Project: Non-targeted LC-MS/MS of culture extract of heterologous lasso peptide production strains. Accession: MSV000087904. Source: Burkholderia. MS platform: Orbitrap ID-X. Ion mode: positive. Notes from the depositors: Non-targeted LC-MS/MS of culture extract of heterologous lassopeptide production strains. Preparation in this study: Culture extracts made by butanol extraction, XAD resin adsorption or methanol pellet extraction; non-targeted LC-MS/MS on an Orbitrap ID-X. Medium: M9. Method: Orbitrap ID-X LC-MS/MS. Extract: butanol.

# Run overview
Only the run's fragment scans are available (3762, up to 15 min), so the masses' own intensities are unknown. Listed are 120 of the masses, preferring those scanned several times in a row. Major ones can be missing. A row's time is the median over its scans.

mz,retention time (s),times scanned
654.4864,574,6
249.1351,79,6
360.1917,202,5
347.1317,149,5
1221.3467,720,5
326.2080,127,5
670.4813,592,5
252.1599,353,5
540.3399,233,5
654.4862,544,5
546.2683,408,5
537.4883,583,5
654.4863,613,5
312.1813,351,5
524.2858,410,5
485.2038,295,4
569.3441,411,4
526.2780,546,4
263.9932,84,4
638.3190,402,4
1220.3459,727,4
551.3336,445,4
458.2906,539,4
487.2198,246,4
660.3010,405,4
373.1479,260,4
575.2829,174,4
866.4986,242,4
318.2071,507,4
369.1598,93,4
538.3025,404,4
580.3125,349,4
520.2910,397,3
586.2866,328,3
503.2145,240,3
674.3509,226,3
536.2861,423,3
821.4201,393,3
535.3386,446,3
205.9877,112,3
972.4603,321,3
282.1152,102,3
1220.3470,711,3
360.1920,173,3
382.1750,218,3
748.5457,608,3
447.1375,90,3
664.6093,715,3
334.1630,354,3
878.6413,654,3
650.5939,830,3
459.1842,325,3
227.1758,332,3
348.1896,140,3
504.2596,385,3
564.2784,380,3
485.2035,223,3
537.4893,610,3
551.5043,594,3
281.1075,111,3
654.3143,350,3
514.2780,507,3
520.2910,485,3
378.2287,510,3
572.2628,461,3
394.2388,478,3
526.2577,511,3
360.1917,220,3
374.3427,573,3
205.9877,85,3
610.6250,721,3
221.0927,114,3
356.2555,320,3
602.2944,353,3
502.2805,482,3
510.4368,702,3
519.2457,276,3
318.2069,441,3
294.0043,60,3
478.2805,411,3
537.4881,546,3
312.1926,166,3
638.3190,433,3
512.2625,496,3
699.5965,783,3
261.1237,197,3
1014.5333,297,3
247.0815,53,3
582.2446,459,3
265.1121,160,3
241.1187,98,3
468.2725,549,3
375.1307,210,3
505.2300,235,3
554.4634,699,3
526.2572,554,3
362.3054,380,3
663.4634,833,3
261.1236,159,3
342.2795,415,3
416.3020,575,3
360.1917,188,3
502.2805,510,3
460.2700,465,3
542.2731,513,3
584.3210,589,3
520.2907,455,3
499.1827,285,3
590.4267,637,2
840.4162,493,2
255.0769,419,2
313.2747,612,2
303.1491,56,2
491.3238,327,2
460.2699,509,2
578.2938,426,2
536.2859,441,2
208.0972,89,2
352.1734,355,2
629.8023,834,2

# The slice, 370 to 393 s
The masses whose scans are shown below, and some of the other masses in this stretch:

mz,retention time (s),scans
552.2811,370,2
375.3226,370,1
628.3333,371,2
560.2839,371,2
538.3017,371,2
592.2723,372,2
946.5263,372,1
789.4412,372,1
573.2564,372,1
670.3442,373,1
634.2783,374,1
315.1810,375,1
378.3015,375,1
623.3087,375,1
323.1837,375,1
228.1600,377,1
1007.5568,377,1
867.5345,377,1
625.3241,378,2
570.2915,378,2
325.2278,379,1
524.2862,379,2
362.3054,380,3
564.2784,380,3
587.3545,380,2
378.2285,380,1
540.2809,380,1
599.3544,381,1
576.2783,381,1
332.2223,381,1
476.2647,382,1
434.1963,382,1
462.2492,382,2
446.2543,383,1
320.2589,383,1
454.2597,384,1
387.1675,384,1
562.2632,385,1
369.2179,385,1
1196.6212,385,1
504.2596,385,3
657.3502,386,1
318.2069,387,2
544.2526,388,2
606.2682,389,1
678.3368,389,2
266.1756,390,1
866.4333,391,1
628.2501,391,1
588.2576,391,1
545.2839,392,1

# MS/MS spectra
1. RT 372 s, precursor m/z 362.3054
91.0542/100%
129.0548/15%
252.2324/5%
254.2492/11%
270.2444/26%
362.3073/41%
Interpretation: Likely C[N+](C)(CCCCCCCCCCCCCC(=O)O)Cc1ccccc1 or a close isomer (C23H40NO2, [M]+).
Peak formulas, by exact mass: 91.0542 C7H7+ | 252.2324 C16H30NO+ | 362.3073 C23H40NO2+ precursor

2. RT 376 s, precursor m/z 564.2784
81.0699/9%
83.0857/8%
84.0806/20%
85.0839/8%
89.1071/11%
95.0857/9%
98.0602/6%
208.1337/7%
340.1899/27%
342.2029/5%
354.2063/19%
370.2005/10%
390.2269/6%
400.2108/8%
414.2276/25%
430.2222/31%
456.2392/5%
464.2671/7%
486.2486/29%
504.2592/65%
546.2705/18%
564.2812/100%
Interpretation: [M+Na]+ of C27H43NO10; a weak lead is CC(=O)OC(C)C=CC(=O)NC1CC(C)C(CC=C(C)C=CC2OC(C)(O)C(O)C(O)(CO)C2O)OC1C or something close to it.
Candidates for C27H43NO10 [M+Na]+, with the chance of each: CC(=O)OC(C)C=CC(=O)NC1CC(C)C(CC=C(C)C=CC2OC(C)(O)C(O)C(O)(CO)C2O)OC1C, p=0.37 | something else, p=0.63
Peak formulas, by exact mass: 81.0699 C6H9+ | 83.0857 C6H11+ | 84.0806 C5H10N+ | 95.0857 C7H11+ | 98.0602 C5H8NO+ | 208.1337 C12H18NO2+ | 342.2029 C19H29NNaO3+ | 390.2269 C22H32NO5+ | 400.2108 C21H31NNaO5+ | 414.2276 C24H32NO5+ | 430.2222 C24H32NO6+ | 456.2392 C26H34NO6+ | 486.2486 C27H36NO7+ | 504.2592 C27H38NO8+ | 564.2812 C27H43NNaO10+ precursor

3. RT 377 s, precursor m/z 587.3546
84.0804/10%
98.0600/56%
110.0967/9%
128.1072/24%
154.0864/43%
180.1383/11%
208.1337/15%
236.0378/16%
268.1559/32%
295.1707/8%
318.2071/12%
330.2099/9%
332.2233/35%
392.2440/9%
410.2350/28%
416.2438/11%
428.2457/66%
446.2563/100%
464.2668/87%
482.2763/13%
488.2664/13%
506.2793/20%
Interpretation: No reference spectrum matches. No formula scored well. By mass alone: 154.0864 C8H12NO2+, 128.1072 C7H14NO+, 110.0967 C7H12N+, 98.0600 C5H8NO+, 84.0804 C5H10N+.

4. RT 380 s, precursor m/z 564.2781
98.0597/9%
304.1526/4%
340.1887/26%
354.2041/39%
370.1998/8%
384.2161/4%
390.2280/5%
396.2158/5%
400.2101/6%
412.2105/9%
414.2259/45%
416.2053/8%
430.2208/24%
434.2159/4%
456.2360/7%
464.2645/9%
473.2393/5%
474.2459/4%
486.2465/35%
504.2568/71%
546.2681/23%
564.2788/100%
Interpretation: [M+Na]+ of C27H43NO10; a weak lead is CC(=O)OC(C)C=CC(=O)NC1CC(C)C(CC=C(C)C=CC2OC(C)(O)C(O)C(O)(CO)C2O)OC1C or something close to it.
Candidates for C27H43NO10 [M+Na]+, with the chance of each: CC(=O)OC(C)C=CC(=O)NC1CC(C)C(CC=C(C)C=CC2OC(C)(O)C(O)C(O)(CO)C2O)OC1C, p=0.37 | something else, p=0.63
Peak formulas, by exact mass: 98.0597 C5H8NO+ | 304.1526 C15H23NNaO4+ | 340.1887 C19H27NNaO3+ | 354.2041 C20H29NNaO3+ | 370.1998 C20H29NNaO4+ | 390.2280 C22H32NO5+ | 400.2101 C21H31NNaO5+ | 414.2259 C22H33NNaO5+ | 416.2053 C21H31NNaO6+ | 456.2360 C24H35NNaO6+ | 464.2645 C25H38NO7+ | 473.2393 C23H37O10+ | 474.2459 C24H37NNaO7+ | 486.2465 C25H37NNaO7+ | 504.2568 C25H39NNaO8+ | 546.2681 C27H41NNaO9+ | 564.2788 C27H43NNaO10+ precursor

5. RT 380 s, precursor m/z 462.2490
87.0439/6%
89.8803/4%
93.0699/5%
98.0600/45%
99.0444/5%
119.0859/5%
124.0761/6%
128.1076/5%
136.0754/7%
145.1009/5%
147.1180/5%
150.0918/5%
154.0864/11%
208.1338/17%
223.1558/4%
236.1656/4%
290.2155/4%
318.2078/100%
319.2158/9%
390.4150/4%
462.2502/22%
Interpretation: Composition C25H36NO7+; not identified further.

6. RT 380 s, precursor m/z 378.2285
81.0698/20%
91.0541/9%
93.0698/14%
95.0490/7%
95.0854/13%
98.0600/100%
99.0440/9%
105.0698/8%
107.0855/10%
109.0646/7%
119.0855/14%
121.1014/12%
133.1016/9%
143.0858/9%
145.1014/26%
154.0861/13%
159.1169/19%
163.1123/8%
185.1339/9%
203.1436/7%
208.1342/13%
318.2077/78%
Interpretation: C21H32NO5+; most likely C21H31NO5 as [M+H]+. No structure assigned.
Candidates for C21H31NO5 [M+H]+, with the chance of each: CC(=O)OC(C)C=CC(=O)NC1CC(C)C(CC=C(C)C=CC=O)OC1C (in silico), p=0.18 | something else, p=0.82
Peak formulas, by exact mass: 81.0698 C6H9+ | 91.0541 C7H7+ | 93.0698 C7H9+ | 95.0490 C6H7O+ | 95.0854 C7H11+ | 98.0600 C5H8NO+ | 99.0440 C5H7O2+ | 105.0698 C8H9+ | 107.0855 C8H11+ | 109.0646 C7H9O+ | 119.0855 C9H11+ | 121.1014 C9H13+ | 133.1016 C10H13+ | 143.0858 C11H11+ | 145.1014 C11H13+ | 154.0861 C8H12NO2+ | 159.1169 C12H15+ | 163.1123 C11H15O+ | 203.1436 C14H19O+ | 208.1342 C12H18NO2+

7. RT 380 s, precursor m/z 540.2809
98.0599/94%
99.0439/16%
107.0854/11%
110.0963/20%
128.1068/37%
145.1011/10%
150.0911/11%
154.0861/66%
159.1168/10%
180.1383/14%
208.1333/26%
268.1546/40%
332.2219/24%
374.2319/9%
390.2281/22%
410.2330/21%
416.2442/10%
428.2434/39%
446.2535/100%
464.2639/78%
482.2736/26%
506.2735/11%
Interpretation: Composition C27H42NO10+; not identified further.
Peak formulas, by exact mass: 98.0599 C5H8NO+ | 99.0439 C5H7O2+ | 107.0854 C8H11+ | 110.0963 C7H12N+ | 128.1068 C7H14NO+ | 145.1011 C11H13+ | 150.0911 C9H12NO+ | 154.0861 C8H12NO2+ | 159.1168 C12H15+ | 180.1383 C11H18NO+ | 208.1333 C12H18NO2+ | 268.1546 C14H22NO4+ | 332.2219 C20H30NO3+ | 374.2319 C22H32NO4+ | 390.2281 C22H32NO5+ | 410.2330 C25H32NO4+ | 416.2442 C24H34NO5+ | 428.2434 C25H34NO5+ | 446.2535 C25H36NO6+ | 464.2639 C25H38NO7+ | 482.2736 C25H40NO8+

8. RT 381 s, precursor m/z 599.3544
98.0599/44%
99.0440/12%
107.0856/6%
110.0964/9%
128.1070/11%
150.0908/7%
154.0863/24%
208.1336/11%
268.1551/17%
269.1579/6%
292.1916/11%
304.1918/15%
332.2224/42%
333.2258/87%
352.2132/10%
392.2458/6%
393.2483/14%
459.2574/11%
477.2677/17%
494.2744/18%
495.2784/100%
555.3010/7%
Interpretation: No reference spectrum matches. No formula scored well. By mass alone: 154.0863 C8H12NO2+, 128.1070 C7H14NO+, 110.0964 C7H12N+, 107.0856 C8H11+, 99.0440 C5H7O2+, 98.0599 C5H8NO+.

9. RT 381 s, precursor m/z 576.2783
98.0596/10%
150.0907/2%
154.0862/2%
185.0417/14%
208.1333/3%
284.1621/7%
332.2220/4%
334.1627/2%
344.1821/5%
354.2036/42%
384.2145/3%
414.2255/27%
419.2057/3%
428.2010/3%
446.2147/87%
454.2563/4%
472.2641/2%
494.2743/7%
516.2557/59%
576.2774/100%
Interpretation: Tentative composition C28H43NNaO10+. Another ion of the same compound would help confirm this.
Peak formulas, by exact mass: 98.0596 C5H8NO+ | 185.0417 C6H10NaO5+ | 284.1621 C16H23NNaO2+ | 332.2220 C20H30NO3+ | 344.1821 C18H27NNaO4+ | 354.2036 C20H29NNaO3+ | 414.2255 C22H33NNaO5+ | 446.2147 C22H33NNaO7+ | 454.2563 C25H37NNaO5+ | 516.2557 C26H39NNaO8+ | 576.2774 C28H43NNaO10+ precursor

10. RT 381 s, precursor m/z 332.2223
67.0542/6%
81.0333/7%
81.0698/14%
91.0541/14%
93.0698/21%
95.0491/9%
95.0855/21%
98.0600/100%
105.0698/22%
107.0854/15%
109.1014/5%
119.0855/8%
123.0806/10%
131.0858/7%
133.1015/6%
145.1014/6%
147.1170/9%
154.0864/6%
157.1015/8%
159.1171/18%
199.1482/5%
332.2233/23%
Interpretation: Composition C20H30NO3+; not identified further.
Peak formulas, by exact mass: 67.0542 C5H7+ | 81.0333 C5H5O+ | 81.0698 C6H9+ | 91.0541 C7H7+ | 93.0698 C7H9+ | 95.0491 C6H7O+ | 95.0855 C7H11+ | 98.0600 C5H8NO+ | 105.0698 C8H9+ | 107.0854 C8H11+ | 109.1014 C8H13+ | 119.0855 C9H11+ | 123.0806 C8H11O+ | 131.0858 C10H11+ | 133.1015 C10H13+ | 145.1014 C11H13+ | 147.1170 C11H15+ | 154.0864 C8H12NO2+ | 157.1015 C12H13+ | 159.1171 C12H15+ | 199.1482 C15H19+ | 332.2233 C20H30NO3+ precursor

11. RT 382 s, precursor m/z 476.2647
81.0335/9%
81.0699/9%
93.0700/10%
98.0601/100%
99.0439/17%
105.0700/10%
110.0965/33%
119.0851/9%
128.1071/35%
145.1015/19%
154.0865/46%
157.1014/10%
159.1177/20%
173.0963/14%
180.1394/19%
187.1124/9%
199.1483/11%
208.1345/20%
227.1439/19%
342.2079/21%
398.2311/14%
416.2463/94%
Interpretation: C26H38NO7+; most likely C26H37NO7 as [M+H]+. No structure assigned.
Peak formulas, by exact mass: 81.0335 C5H5O+ | 81.0699 C6H9+ | 93.0700 C7H9+ | 98.0601 C5H8NO+ | 99.0439 C5H7O2+ | 105.0700 C8H9+ | 110.0965 C7H12N+ | 119.0851 C9H11+ | 128.1071 C7H14NO+ | 145.1015 C11H13+ | 154.0865 C8H12NO2+ | 157.1014 C12H13+ | 159.1177 C12H15+ | 173.0963 C12H13O+ | 187.1124 C13H15O+ | 199.1483 C15H19+ | 227.1439 C16H19O+ | 398.2311 C24H32NO4+

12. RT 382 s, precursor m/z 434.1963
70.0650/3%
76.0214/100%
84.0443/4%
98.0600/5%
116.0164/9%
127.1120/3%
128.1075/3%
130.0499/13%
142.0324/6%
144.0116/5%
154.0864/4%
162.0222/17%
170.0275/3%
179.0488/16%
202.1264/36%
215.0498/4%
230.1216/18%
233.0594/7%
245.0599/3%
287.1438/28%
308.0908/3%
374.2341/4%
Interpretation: C18H32N3O7S+; most likely C18H31N3O7S as [M+H]+. No structure assigned. Class: Carboxylic acids and derivatives.
Candidates for C18H31N3O7S [M+H]+, with the chance of each: CCCCCCCC(=O)NC(CCC(=O)NC(CS)C(=O)NCC(=O)O)C(=O)O, p=0.38 | something else, p=0.62
Peak formulas, by exact mass: 76.0214 C2H6NS+ | 98.0600 C5H8NO+ | 116.0164 C4H6NOS+ | 130.0499 C5H8NO3+ | 142.0324 C6H8NOS+ | 144.0116 C5H6NO2S+ | 162.0222 C5H8NO3S+ | 202.1264 C10H20NOS+ | 230.1216 C11H20NO2S+

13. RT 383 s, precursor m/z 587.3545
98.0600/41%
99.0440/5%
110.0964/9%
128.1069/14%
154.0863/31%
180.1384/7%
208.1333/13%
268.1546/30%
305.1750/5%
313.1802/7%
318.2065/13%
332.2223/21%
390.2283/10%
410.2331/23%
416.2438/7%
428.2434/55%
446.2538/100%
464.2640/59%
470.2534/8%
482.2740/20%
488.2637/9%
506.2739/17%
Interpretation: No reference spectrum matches. No formula scored well. By mass alone: 154.0863 C8H12NO2+, 128.1069 C7H14NO+, 110.0964 C7H12N+, 99.0440 C5H7O2+, 98.0600 C5H8NO+.

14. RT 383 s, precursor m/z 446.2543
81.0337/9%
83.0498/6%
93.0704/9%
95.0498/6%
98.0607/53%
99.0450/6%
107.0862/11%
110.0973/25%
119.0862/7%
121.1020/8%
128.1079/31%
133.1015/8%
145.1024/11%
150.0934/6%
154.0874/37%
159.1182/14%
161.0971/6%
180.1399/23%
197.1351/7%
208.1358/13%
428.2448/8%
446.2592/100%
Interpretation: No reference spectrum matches. No formula scored well. By mass alone: 133.1015 C10H13+, 98.0607 C5H8NO+, 93.0704 C7H9+, 83.0498 C5H7O+, 81.0337 C5H5O+.

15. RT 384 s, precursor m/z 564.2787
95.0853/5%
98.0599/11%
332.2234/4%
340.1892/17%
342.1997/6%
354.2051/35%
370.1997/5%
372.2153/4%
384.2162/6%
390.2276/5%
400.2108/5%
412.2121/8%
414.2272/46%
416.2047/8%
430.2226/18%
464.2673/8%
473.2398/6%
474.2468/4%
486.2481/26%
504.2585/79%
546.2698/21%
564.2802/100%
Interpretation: [M+Na]+ of C27H43NO10; a weak lead is CC(=O)OC(C)C=CC(=O)NC1CC(C)C(CC=C(C)C=CC2OC(C)(O)C(O)C(O)(CO)C2O)OC1C or something close to it.
Candidates for C27H43NO10 [M+Na]+, with the chance of each: CC(=O)OC(C)C=CC(=O)NC1CC(C)C(CC=C(C)C=CC2OC(C)(O)C(O)C(O)(CO)C2O)OC1C, p=0.37 | something else, p=0.63
Peak formulas, by exact mass: 95.0853 C7H11+ | 98.0599 C5H8NO+ | 340.1892 C19H27NNaO3+ | 354.2051 C20H29NNaO3+ | 370.1997 C20H29NNaO4+ | 372.2153 C20H31NNaO4+ | 390.2276 C22H32NO5+ | 400.2108 C21H31NNaO5+ | 412.2121 C24H30NO5+ | 414.2272 C24H32NO5+ | 416.2047 C21H31NNaO6+ | 430.2226 C24H32NO6+ | 473.2398 C23H37O10+ | 474.2468 C24H37NNaO7+ | 564.2802 C27H43NNaO10+ precursor

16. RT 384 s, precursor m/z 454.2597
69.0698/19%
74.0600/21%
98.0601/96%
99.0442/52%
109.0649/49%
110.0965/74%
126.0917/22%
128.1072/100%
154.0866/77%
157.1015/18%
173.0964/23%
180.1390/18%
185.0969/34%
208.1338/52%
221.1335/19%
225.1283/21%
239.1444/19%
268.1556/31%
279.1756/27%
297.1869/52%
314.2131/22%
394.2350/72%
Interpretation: [M+H-2H2O]+ of C27H39NO7; a weak lead is C=C1CC2(CO2)C(O)C(C=CC(C)=CCC2OC(C)C(NC(=O)C=CC(C)OC(C)=O)CC2C)O1 or something close to it.
Candidates for C27H39NO7 [M+H-2H2O]+, with the chance of each: C=C1CC2(CO2)C(O)C(C=CC(C)=CCC2OC(C)C(NC(=O)C=CC(C)OC(C)=O)CC2C)O1, p=0.32 | something else, p=0.68
Peak formulas, by exact mass: 69.0698 C5H9+ | 74.0600 C3H8NO+ | 98.0601 C5H8NO+ | 99.0442 C5H7O2+ | 109.0649 C7H9O+ | 110.0965 C7H12N+ | 126.0917 C7H12NO+ | 128.1072 C7H14NO+ | 154.0866 C8H12NO2+ | 157.1015 C12H13+ | 173.0964 C12H13O+ | 180.1390 C11H18NO+ | 185.0969 C13H13O+ | 208.1338 C12H18NO2+ | 225.1283 C16H17O+

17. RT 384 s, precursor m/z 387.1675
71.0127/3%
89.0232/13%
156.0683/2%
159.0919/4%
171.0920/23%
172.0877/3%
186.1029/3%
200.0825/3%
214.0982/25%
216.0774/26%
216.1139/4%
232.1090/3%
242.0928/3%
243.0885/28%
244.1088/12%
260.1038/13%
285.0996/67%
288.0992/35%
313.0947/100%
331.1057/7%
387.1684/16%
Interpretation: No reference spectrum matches. Ranked ion formulas (unconfirmed): C19H23N4O5+ 0.29. By mass alone: 171.0920 C11H11N2+, 89.0232 C3H5O3+.

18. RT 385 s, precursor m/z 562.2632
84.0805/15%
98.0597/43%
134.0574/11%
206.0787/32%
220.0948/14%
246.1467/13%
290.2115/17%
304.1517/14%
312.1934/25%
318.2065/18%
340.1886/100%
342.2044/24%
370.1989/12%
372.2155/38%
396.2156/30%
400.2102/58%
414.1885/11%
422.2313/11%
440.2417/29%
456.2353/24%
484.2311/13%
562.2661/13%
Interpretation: C27H41NNaO10+; most likely C27H41NO10 as [M+Na]+. No structure assigned.
Peak formulas, by exact mass: 84.0805 C5H10N+ | 98.0597 C5H8NO+ | 134.0574 C6H9NNaO+ | 206.0787 C9H13NNaO3+ | 220.0948 C10H15NNaO3+ | 246.1467 C13H21NNaO2+ | 290.2115 C18H28NO2+ | 304.1517 C15H23NNaO4+ | 312.1934 C18H27NNaO2+ | 318.2065 C19H28NO3+ | 340.1886 C19H27NNaO3+ | 342.2044 C19H29NNaO3+ | 370.1989 C20H29NNaO4+ | 372.2155 C20H31NNaO4+ | 400.2102 C21H31NNaO5+ | 414.1885 C21H29NNaO6+ | 456.2353 C24H35NNaO6+ | 484.2311 C25H35NNaO7+ | 562.2661 C27H41NNaO10+ precursor

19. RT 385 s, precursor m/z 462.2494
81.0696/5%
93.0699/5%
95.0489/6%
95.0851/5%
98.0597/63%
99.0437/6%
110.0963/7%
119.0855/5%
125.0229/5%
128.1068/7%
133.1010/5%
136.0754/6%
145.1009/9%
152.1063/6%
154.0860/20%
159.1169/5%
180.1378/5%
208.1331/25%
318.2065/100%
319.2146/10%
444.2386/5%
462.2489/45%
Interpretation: Composition C25H36NO7+; not identified further.
Peak formulas, by exact mass: 81.0696 C6H9+ | 93.0699 C7H9+ | 95.0489 C6H7O+ | 95.0851 C7H11+ | 98.0597 C5H8NO+ | 99.0437 C5H7O2+ | 110.0963 C7H12N+ | 119.0855 C9H11+ | 125.0229 C6H5O3+ | 128.1068 C7H14NO+ | 133.1010 C10H13+ | 136.0754 C8H10NO+ | 145.1009 C11H13+ | 152.1063 C9H14NO+ | 154.0860 C8H12NO2+ | 159.1169 C12H15+ | 180.1378 C11H18NO+ | 208.1331 C12H18NO2+ | 318.2065 C19H28NO3+ | 319.2146 C19H29NO3+• | 444.2386 C25H34NO6+ | 462.2489 C25H36NO7+ precursor

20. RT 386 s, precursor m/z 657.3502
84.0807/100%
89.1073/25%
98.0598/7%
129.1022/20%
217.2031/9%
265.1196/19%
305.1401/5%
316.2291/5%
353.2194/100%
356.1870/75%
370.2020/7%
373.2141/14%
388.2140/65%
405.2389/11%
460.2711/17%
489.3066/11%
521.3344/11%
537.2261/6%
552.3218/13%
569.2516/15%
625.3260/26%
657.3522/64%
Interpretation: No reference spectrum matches. No formula scored well. By mass alone: 129.1022 C6H13N2O+, 98.0598 C5H8NO+, 89.1073 C4H13N2+, 84.0807 C5H10N+. Commonly read as 84.0807 (lysine or pipecolate immonium), though other structures fit.

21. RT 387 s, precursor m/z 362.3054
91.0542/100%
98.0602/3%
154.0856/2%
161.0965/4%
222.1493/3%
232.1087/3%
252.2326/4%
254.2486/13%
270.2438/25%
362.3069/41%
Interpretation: Likely C[N+](C)(CCCCCCCCCCCCCC(=O)O)Cc1ccccc1 or a close isomer (C23H40NO2, [M]+).
Peak formulas, by exact mass: 91.0542 C7H7+ | 252.2326 C16H30NO+ | 254.2486 C16H32NO+ | 270.2438 C16H32NO2+ | 362.3069 C23H40NO2+ precursor

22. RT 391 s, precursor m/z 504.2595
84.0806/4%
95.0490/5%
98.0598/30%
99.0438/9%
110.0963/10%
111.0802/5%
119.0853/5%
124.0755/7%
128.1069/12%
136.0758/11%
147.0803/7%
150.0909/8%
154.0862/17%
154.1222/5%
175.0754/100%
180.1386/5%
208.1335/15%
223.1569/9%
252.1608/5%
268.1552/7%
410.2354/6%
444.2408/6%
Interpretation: Composition C27H38NO8+; not identified further.
Peak formulas, by exact mass: 84.0806 C5H10N+ | 95.0490 C6H7O+ | 98.0598 C5H8NO+ | 99.0438 C5H7O2+ | 110.0963 C7H12N+ | 111.0802 C7H11O+ | 119.0853 C9H11+ | 124.0755 C7H10NO+ | 128.1069 C7H14NO+ | 136.0758 C8H10NO+ | 147.0803 C10H11O+ | 150.0909 C9H12NO+ | 154.0862 C8H12NO2+ | 154.1222 C9H16NO+ | 175.0754 C11H11O2+ | 180.1386 C11H18NO+ | 208.1335 C12H18NO2+ | 268.1552 C14H22NO4+

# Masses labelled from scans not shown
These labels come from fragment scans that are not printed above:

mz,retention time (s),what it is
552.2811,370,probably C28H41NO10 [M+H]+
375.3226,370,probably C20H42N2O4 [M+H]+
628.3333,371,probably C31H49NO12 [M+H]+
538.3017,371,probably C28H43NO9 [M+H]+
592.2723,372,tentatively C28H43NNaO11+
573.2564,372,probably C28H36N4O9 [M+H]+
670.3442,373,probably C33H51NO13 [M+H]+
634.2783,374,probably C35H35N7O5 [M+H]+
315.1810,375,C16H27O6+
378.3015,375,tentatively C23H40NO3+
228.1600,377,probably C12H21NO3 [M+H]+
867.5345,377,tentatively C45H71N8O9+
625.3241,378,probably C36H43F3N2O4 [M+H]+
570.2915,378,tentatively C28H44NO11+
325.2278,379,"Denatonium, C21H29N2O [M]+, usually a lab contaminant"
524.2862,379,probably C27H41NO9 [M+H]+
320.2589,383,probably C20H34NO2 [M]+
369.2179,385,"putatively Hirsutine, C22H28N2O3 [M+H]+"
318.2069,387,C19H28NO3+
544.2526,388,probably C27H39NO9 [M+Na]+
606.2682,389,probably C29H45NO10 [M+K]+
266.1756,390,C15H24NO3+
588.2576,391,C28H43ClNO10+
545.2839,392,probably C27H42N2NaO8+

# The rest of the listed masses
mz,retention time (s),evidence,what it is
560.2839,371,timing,probably [M+Na]+ of the molecule that gives 538.3017 (C28H43NO9)
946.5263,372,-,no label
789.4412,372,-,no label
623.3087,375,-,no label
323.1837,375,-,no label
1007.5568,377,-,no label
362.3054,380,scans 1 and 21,"likely C[N+](C)(CCCCCCCCCCCCCC(=O)O)Cc1ccccc1 or an isomer, C23H40NO2 [M]+"
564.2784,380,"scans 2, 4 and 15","tentatively CC(=O)OC(C)C=CC(=O)NC1CC(C)C(CC=C(C)C=CC2OC(C)(O)C(O)C(O)(CO)C2O)OC1C or an isomer, C27H43NO10 [M+Na]+"
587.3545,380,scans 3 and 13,no label
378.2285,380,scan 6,probably C21H31NO5 [M+H]+
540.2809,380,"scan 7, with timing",probably [M+H]+ of the molecule that gives 562.2632 (C27H41NO10)
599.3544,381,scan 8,no label
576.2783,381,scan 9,tentatively C28H43NNaO10+
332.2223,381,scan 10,C20H30NO3+
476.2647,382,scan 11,probably C26H37NO7 [M+H]+
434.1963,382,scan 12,probably C18H31N3O7S [M+H]+
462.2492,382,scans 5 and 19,probably C25H36NO7+
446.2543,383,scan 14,no label
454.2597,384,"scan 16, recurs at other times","tentatively C=C1CC2(CO2)C(O)C(C=CC(C)=CCC2OC(C)C(NC(=O)C=CC(C)OC(C)=O)CC2C)O1 or an isomer, C27H39NO7 [M+H-2H2O]+ (perhaps background, or a peak's tail)"
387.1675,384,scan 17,no label
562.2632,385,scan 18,probably C27H41NO10 [M+Na]+
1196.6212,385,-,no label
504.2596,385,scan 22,C27H38NO8+
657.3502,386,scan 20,no label
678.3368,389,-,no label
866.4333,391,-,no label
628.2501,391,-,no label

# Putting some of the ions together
- At 371 s, 2 masses probably come from one molecule, C28H43NO9: 538.3017 [M+H]+ and 560.2839 [M+Na]+.
- At 385 s, 2 masses probably come from one molecule, C27H41NO10: 562.2632 [M+Na]+ and 540.2809 [M+H]+.